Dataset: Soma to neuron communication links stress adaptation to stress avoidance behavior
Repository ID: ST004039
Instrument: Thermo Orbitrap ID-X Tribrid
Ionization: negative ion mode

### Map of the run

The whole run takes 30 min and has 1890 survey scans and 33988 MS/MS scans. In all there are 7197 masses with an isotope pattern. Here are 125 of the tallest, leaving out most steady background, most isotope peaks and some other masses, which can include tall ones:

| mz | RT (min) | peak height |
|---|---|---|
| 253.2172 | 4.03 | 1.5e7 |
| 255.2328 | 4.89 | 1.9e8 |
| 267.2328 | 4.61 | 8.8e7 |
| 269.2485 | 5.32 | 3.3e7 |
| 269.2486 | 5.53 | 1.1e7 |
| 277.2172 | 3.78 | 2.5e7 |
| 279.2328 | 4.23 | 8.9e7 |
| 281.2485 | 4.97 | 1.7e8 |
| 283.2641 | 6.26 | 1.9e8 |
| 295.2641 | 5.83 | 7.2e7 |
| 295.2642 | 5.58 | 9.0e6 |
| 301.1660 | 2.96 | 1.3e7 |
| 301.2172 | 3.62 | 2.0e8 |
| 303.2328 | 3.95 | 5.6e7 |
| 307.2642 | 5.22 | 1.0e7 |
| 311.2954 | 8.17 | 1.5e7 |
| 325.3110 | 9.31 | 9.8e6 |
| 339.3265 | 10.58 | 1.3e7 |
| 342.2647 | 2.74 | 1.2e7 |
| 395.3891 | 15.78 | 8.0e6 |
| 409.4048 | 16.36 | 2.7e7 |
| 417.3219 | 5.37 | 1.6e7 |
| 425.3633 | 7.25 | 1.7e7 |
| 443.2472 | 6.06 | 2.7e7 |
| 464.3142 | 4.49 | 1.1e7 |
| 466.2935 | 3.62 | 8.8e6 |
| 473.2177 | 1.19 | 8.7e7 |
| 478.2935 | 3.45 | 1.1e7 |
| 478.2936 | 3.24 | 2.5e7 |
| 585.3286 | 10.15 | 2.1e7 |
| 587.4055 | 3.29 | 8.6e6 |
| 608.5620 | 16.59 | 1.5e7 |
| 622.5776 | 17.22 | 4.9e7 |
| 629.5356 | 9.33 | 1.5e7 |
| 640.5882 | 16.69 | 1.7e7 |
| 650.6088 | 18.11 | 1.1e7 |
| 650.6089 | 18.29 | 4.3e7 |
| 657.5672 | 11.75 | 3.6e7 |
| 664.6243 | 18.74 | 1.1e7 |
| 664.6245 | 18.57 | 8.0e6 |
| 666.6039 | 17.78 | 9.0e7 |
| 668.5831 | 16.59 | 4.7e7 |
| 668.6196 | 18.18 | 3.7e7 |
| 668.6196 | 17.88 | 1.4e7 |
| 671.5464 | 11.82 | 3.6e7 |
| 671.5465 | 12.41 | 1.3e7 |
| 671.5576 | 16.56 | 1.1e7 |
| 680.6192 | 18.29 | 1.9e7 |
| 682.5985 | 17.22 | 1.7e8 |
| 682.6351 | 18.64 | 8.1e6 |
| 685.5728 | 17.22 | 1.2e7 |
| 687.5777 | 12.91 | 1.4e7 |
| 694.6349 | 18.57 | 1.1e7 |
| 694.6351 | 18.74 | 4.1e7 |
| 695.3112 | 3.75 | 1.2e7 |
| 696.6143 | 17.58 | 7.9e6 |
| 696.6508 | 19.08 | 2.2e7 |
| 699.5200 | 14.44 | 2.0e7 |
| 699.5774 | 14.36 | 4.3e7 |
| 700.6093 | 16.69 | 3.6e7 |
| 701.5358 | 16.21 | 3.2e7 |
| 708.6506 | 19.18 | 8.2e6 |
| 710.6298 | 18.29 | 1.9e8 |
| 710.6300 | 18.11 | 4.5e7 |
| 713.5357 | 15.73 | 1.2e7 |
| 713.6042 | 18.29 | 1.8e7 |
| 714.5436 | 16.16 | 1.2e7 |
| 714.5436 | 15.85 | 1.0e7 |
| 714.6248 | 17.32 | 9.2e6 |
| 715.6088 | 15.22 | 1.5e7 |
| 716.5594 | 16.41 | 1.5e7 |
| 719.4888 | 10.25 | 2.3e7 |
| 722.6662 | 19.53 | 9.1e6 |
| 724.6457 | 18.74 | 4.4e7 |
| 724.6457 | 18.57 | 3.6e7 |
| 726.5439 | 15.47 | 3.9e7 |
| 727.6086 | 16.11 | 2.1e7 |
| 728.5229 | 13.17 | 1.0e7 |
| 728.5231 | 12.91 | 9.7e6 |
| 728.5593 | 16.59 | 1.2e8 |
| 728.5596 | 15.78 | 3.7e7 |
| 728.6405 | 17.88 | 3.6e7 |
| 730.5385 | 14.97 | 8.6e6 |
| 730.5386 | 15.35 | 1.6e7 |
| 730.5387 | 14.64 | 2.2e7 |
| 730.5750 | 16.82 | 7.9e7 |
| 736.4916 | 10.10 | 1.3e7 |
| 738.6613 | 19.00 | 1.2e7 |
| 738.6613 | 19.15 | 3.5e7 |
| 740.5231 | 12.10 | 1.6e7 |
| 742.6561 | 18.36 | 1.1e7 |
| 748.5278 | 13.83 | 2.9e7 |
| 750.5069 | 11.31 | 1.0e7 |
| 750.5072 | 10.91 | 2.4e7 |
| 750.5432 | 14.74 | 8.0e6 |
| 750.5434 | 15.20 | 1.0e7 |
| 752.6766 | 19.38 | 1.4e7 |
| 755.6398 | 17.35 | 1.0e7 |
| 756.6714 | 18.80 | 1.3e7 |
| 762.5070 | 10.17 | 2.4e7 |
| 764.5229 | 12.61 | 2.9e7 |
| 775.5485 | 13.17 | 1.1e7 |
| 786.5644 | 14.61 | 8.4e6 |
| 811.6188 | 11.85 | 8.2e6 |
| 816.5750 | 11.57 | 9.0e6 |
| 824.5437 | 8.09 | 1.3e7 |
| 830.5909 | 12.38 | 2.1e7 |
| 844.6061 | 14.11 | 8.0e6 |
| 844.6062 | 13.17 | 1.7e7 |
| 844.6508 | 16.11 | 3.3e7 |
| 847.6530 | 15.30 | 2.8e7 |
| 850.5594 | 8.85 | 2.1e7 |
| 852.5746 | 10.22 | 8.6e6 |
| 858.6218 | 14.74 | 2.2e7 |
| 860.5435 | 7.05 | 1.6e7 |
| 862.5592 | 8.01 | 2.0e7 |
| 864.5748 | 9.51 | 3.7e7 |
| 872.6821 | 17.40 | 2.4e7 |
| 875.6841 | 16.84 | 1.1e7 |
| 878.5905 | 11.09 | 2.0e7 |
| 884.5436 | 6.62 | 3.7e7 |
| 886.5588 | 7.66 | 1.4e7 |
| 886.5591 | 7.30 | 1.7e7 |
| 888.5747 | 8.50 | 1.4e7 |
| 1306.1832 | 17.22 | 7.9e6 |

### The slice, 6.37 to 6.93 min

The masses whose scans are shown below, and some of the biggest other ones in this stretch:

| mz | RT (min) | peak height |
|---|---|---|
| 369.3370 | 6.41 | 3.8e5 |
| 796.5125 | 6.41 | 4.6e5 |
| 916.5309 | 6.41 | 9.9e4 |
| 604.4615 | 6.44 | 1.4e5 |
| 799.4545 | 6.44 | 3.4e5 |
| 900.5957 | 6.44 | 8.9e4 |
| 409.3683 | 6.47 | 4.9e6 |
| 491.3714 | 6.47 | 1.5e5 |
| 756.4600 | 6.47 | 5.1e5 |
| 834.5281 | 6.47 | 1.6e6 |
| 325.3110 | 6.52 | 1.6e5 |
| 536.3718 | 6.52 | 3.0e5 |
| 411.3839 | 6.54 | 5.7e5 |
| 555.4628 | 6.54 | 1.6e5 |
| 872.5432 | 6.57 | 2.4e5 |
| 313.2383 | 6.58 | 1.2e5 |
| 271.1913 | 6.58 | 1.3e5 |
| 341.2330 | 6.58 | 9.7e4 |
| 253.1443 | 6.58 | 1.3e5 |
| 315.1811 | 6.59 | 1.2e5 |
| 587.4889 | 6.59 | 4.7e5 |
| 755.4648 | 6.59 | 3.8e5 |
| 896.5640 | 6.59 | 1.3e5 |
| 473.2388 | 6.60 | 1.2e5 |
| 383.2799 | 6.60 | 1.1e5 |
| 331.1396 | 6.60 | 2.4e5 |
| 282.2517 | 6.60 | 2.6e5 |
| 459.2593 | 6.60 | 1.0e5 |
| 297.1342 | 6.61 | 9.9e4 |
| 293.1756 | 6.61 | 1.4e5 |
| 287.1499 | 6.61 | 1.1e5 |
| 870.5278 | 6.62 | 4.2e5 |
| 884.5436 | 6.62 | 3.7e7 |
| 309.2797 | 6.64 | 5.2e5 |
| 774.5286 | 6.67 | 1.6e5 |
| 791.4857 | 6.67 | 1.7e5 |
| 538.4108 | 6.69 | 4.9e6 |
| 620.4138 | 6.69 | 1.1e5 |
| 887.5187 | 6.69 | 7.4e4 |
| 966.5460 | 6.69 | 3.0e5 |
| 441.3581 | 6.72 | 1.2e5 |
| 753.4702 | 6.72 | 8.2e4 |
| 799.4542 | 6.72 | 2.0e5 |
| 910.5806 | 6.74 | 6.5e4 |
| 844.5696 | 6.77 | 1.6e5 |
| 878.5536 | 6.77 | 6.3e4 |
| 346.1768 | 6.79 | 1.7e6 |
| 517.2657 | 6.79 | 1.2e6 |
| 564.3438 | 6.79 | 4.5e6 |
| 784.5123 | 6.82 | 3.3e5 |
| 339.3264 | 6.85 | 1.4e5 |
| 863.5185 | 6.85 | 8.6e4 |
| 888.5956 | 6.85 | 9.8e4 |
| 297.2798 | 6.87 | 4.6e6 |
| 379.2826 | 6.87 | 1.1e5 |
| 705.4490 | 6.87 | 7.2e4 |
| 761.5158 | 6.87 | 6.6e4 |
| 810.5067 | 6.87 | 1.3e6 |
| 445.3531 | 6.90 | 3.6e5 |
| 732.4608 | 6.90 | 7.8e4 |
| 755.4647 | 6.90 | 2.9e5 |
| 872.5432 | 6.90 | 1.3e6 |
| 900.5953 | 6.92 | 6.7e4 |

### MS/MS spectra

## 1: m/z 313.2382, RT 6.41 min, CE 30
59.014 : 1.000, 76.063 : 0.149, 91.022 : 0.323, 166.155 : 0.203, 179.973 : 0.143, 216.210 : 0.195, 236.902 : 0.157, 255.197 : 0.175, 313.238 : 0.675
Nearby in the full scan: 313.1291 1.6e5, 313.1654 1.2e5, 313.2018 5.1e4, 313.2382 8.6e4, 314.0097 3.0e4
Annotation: Tentative composition C18H33O4-. The spectrum may be mixed.
Fragment ions: 59.014 C2H3O2- | 255.197 C15H27O3- (loss of C3H6O) | 313.238 precursor

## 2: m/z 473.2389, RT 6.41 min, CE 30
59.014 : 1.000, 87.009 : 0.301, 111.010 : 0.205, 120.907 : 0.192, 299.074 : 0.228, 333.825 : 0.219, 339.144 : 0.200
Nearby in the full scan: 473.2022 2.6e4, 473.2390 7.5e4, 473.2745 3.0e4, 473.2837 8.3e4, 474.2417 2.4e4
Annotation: Tentative composition C23H37O10-. Another ion of the same compound would help confirm this. The spectrum may be mixed.
Fragment ions: 59.014 C2H3O2- | 87.009 C3H3O3- | 339.144 C17H23O7- (loss of C6H14O3)

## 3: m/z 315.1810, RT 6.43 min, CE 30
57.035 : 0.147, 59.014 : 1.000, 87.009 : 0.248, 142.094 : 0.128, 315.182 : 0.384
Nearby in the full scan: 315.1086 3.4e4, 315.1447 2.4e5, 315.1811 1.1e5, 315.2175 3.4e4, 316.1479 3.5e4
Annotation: Ion formula C16H27O6-; adduct and structure open.
Fragment ions: 57.035 C3H5O- | 59.014 C2H3O2- | 87.009 C3H3O3- | 315.182 precursor

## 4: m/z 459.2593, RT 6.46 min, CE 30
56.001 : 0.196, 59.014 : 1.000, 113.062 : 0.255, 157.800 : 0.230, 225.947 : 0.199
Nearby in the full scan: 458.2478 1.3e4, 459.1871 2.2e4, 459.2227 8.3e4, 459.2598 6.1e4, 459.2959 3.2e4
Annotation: Tentative composition C23H39O9-. The spectrum may be mixed.
Fragment ions: 59.014 C2H3O2- | 113.062 C6H9O2-

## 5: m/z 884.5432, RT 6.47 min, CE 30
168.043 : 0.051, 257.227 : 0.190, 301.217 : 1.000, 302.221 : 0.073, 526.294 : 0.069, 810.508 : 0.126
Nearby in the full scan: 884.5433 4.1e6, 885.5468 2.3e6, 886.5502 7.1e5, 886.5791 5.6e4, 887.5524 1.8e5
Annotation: Lipid: PC 20:5_20:5 (C48H76NO8P, [M+CH3COO]-).
Fragment ions: 168.043 C4H11NO4P- | 257.227 C19H29- | 301.217 C20H29O2- | 526.294 C27H45NO7P- | 810.508 C47H73NO8P- (loss of C3H6O2)

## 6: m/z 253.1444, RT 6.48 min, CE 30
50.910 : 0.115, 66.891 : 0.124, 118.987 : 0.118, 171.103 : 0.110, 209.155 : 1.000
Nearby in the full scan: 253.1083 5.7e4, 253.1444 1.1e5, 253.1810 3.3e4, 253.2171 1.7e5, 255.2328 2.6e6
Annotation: Likely formula C14H22O4 ([M-H]-, ion C14H21O4-). The spectrum may be mixed.
Fragment ions: 171.103 C9H15O3- (loss of C5H6O) | 209.155 C13H21O2- (loss of CO2)
Candidates for C14H22O4 [M-H]-, with the chance of each: C=C1C(=O)OC(CCCCCCCC)C1C(=O)O 0.26 | 4-methyl-2-octyl-5-oxo-2H-furan-3-carboxylic acid, CCCCCCCCC1OC(=O)C(C)=C1C(=O)O 0.04 | none of these 0.70

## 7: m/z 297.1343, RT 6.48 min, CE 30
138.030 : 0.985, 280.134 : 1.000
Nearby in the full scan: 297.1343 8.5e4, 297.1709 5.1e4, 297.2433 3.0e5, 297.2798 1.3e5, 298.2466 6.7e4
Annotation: Tentative composition C15H21O6-. A better scan would help confirm this. The spectrum may be mixed.

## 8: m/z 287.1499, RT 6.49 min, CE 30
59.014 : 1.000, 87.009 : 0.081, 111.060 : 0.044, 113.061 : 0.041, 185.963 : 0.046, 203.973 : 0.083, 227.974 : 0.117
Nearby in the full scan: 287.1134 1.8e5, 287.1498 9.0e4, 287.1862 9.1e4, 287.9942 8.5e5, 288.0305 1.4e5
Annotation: Tentative composition C14H23O6-. The spectrum may be mixed.
Fragment ions: 59.014 C2H3O2- | 87.009 C3H3O3- | 113.061 C6H9O2- (loss of C8H14O4)

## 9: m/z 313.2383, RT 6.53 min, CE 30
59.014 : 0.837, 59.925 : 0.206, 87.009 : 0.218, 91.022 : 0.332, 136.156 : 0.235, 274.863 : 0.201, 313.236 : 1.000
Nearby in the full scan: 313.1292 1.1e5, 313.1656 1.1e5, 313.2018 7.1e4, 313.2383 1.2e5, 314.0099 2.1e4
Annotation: No formula scored well. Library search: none. The spectrum may be mixed.

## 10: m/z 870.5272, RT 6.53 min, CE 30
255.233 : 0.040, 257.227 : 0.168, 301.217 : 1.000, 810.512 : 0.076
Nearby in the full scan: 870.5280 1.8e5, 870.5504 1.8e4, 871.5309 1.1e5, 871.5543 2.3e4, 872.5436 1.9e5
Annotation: Comes out with scan 5, and together they fit one molecule, C48H76NO8P, as [M+CH3COO]- there and [M+HCOO]- here. PC 20:5_20:5, C48H76NO8P, [M+HCOO]-; phosphatidylcholine by its class-specific fragments.
Fragment ions: 255.233 C16H31O2- | 257.227 C19H29- | 301.217 C20H29O2-

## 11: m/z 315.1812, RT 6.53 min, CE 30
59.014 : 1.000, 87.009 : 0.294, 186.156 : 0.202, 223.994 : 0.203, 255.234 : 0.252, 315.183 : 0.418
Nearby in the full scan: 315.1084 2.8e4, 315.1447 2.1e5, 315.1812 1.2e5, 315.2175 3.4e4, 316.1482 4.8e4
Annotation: Tentative composition C16H27O6-. The spectrum may be mixed.
Fragment ions: 59.014 C2H3O2- | 87.009 C3H3O3- | 315.183 precursor

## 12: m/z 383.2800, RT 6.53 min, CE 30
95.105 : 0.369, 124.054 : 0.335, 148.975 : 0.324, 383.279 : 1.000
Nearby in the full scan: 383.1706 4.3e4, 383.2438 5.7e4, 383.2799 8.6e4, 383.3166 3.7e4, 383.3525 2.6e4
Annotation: Tentative composition C22H39O5-. A better scan would help confirm this. The spectrum may be mixed.

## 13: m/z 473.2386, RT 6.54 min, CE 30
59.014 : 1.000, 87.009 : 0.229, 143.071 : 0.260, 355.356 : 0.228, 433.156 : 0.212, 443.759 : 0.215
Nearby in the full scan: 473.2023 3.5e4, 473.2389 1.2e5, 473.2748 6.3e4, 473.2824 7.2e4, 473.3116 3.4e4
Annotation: Tentative composition C23H37O10-. Another ion of the same compound would help confirm this. The spectrum may be mixed.
Fragment ions: 59.014 C2H3O2- | 87.009 C3H3O3- | 143.071 C7H11O3-

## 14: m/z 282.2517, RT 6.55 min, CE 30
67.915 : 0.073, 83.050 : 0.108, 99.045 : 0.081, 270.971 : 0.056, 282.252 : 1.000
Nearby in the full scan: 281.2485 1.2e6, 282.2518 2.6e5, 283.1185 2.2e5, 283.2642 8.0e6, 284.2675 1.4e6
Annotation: Ion formula C18H33O2-; adduct and structure open. The selected precursor is its M+1 isotope peak.

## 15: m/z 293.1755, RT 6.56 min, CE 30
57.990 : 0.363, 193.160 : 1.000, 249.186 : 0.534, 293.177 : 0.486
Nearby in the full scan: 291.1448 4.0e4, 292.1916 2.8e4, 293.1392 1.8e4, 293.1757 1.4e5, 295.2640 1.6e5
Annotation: Likely formula C17H26O4 ([M-H]-, ion C17H25O4-).
Fragment ions: 193.160 C13H21O- (loss of C4H4O3) | 249.186 C16H25O2- (loss of CO2) | 293.177 precursor
Candidates for C17H26O4 [M-H]-, with the chance of each: CC(C(=O)O)C(=O)OC1(C(C)C)C2CC3CC(C2)CC1C3 0.07 | CC(C(=O)O)C(=O)OC1(C(C)C)CC2CC1C1CCCC21 0.05 | none of these 0.88

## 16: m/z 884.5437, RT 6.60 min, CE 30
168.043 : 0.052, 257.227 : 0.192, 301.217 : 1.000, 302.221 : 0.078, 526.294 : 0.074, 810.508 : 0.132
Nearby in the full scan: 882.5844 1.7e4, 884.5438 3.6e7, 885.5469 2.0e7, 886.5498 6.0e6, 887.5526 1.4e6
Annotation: [M+CH3COO]- of PC 20:5_20:5, C48H76NO8P (rule-based lipid annotation).
Fragment ions: 168.043 C4H11NO4P- | 257.227 C19H29- | 301.217 C20H29O2- | 526.294 C27H45NO7P- | 810.508 C47H73NO8P- (loss of C3H6O2)

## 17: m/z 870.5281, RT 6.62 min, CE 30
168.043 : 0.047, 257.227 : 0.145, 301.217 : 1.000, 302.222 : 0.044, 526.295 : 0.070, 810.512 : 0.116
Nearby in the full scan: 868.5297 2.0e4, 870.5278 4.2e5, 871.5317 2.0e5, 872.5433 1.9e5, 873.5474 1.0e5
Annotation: Comes out with scan 5, and together they fit one molecule, C48H76NO8P, as [M+CH3COO]- there and [M+HCOO]- here. Level 3: PC 20:5_20:5 | C48H76NO8P | [M+HCOO]-.
Fragment ions: 168.043 C4H11NO4P- | 257.227 C19H29- | 301.217 C20H29O2- | 526.295 C27H45NO7P-

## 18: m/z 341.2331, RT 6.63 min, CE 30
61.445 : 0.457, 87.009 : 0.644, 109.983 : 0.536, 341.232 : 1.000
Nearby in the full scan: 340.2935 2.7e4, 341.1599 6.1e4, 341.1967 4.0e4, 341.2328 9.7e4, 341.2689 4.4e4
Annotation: Ion formula C19H33O5-; adduct and structure open. A better scan would help confirm this. The spectrum may be mixed.

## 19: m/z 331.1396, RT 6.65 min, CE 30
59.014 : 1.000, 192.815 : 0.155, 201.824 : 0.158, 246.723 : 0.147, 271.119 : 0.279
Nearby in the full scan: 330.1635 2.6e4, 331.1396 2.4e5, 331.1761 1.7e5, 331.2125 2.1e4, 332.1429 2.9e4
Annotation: Ion formula C15H23O8-; adduct and structure open.
Fragment ions: 59.014 C2H3O2- | 271.119 C13H19O6- (loss of C2H4O2)

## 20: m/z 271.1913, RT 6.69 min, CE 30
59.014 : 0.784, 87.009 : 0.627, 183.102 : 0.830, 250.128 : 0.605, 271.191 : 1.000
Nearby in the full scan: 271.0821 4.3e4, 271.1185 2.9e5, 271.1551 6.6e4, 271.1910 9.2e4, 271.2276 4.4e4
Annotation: Ion formula C15H27O4-; adduct and structure open.
Fragment ions: 59.014 C2H3O2- | 87.009 C3H3O3- (loss of C12H24O) | 183.102 C10H15O3- (loss of C5H12O) | 271.191 precursor

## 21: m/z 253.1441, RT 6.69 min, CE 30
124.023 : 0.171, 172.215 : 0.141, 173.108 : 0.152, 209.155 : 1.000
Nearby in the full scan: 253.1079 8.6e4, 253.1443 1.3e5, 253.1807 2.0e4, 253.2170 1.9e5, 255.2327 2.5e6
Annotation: Likely formula C14H22O4 ([M-H]-, ion C14H21O4-). The spectrum may be mixed.
Fragment ions: 209.155 C13H21O2- (loss of CO2)
Candidates for C14H22O4 [M-H]-, with the chance of each: C=C1C(=O)OC(CCCCCCCC)C1C(=O)O 0.26 | 4-methyl-2-octyl-5-oxo-2H-furan-3-carboxylic acid, CCCCCCCCC1OC(=O)C(C)=C1C(=O)O 0.03 | none of these 0.71

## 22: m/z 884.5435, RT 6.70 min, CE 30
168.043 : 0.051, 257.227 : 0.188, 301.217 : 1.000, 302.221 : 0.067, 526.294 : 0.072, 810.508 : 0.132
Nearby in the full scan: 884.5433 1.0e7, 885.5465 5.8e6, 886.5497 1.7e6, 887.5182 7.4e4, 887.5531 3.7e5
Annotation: Fragments are those of a phosphatidylcholine. Mass fits PC 20:5_20:5, C48H76NO8P, as [M+CH3COO]-.
Fragment ions: 168.043 C4H11NO4P- | 257.227 C19H29- | 301.217 C20H29O2- | 526.294 C27H45NO7P- | 810.508 C47H73NO8P- (loss of C3H6O2)

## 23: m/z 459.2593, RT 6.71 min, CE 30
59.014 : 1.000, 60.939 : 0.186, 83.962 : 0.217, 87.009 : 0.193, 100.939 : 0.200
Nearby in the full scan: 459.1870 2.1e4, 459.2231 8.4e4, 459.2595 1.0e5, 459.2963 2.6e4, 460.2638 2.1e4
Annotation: Tentative composition C23H39O9-. The spectrum may be mixed.
Fragment ions: 59.014 C2H3O2- | 87.009 C3H3O3-

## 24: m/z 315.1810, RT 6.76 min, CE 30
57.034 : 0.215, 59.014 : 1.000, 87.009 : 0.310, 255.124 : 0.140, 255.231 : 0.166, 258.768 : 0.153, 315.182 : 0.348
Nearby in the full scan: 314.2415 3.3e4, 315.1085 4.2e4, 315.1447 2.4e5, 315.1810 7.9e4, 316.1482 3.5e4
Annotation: Ion formula C16H27O6-; adduct and structure open.
Fragment ions: 57.034 C3H5O- | 59.014 C2H3O2- | 87.009 C3H3O3- | 255.124 C13H19O5- (loss of C3H8O) | 315.182 precursor

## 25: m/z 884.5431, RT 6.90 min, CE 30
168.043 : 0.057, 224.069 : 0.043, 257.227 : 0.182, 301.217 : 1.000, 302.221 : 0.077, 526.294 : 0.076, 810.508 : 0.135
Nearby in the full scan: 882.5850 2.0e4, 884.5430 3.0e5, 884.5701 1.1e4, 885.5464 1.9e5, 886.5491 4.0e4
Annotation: Fragments are those of a phosphatidylcholine. Mass fits PC 20:5_20:5, C48H76NO8P, as [M+CH3COO]-.
Fragment ions: 168.043 C4H11NO4P- | 224.069 C7H15NO5P- | 257.227 C19H29- | 301.217 C20H29O2- | 526.294 C27H45NO7P- | 810.508 C47H73NO8P- (loss of C3H6O2)

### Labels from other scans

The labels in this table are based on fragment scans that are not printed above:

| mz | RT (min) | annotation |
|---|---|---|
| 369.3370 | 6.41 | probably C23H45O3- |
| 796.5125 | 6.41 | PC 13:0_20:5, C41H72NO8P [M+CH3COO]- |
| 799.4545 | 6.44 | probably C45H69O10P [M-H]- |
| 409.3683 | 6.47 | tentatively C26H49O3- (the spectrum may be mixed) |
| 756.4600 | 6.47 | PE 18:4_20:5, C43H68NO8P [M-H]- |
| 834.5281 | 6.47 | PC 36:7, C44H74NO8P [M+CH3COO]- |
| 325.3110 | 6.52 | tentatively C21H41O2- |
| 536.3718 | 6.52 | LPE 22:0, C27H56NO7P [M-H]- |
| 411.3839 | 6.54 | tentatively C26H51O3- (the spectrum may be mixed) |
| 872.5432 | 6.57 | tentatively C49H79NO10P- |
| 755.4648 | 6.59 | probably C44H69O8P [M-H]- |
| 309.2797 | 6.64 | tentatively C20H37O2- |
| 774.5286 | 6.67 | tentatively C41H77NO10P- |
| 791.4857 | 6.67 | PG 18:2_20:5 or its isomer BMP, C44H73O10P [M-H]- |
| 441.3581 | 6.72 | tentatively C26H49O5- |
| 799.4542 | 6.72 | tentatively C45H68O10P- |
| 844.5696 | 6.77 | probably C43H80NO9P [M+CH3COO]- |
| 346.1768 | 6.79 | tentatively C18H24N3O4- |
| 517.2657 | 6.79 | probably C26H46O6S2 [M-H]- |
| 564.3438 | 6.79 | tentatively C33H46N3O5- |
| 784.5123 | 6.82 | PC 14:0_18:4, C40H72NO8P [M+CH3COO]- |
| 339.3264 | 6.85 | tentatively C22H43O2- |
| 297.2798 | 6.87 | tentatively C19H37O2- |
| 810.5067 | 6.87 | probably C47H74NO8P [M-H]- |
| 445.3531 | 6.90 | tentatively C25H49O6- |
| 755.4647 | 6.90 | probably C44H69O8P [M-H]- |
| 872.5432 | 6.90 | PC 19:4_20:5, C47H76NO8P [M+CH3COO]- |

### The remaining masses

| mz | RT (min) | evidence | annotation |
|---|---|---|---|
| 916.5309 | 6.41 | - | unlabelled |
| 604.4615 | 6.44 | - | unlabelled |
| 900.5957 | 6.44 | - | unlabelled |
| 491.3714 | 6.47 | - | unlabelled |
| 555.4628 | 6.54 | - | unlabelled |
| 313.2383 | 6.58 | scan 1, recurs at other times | tentatively C18H33O4- (the spectrum may be mixed) (perhaps background, or a peak's tail) |
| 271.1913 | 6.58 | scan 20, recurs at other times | C15H27O4- (perhaps background, or a peak's tail) |
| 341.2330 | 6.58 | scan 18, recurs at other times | probably C19H33O5- (the spectrum may be mixed) (perhaps background, or a peak's tail) |
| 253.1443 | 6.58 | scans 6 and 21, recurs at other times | probably C14H22O4 [M-H]- (the spectrum may be mixed) (perhaps background, or a peak's tail) |
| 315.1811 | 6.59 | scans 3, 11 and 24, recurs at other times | C16H27O6- (perhaps background, or a peak's tail) |
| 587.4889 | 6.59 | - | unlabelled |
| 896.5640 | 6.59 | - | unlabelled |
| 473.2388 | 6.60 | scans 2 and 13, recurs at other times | tentatively C23H37O10- (the spectrum may be mixed) (perhaps background, or a peak's tail) |
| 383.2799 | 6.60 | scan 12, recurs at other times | tentatively C22H39O5- (the spectrum may be mixed) (perhaps background, or a peak's tail) |
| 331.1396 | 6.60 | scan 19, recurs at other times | C15H23O8- (perhaps background, or a peak's tail) |
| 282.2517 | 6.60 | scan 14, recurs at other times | perhaps an isotope peak of C18H33O2- (perhaps background, or a peak's tail) |
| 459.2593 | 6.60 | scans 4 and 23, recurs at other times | tentatively C23H39O9- (the spectrum may be mixed) (perhaps background, or a peak's tail) |
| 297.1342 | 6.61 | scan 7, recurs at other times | tentatively C15H21O6- (the spectrum may be mixed) (perhaps background, or a peak's tail) |
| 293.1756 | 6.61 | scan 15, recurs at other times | probably C17H26O4 [M-H]- (perhaps background, or a peak's tail) |
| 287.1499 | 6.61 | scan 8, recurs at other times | tentatively C14H23O6- (the spectrum may be mixed) (perhaps background, or a peak's tail) |
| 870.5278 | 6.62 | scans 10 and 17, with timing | probably [M+HCOO]- of the molecule that gives 884.5436 (PC 20:5_20:5) |
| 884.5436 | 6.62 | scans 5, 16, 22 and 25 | PC 20:5_20:5, C48H76NO8P [M+CH3COO]- |
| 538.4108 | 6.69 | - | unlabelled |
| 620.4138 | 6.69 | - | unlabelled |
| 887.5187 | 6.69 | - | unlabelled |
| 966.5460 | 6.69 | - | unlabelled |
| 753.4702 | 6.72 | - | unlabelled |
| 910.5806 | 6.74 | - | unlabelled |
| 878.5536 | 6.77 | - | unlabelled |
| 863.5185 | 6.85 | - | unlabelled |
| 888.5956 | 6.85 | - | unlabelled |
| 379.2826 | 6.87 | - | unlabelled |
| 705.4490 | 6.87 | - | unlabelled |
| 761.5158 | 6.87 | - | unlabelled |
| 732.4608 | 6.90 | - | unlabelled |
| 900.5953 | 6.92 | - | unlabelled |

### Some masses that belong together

- At 6.62 min, 2 masses probably come from one molecule, PC 20:5_20:5 (C48H76NO8P): 884.5436 [M+CH3COO]- and 870.5278 [M+HCOO]-.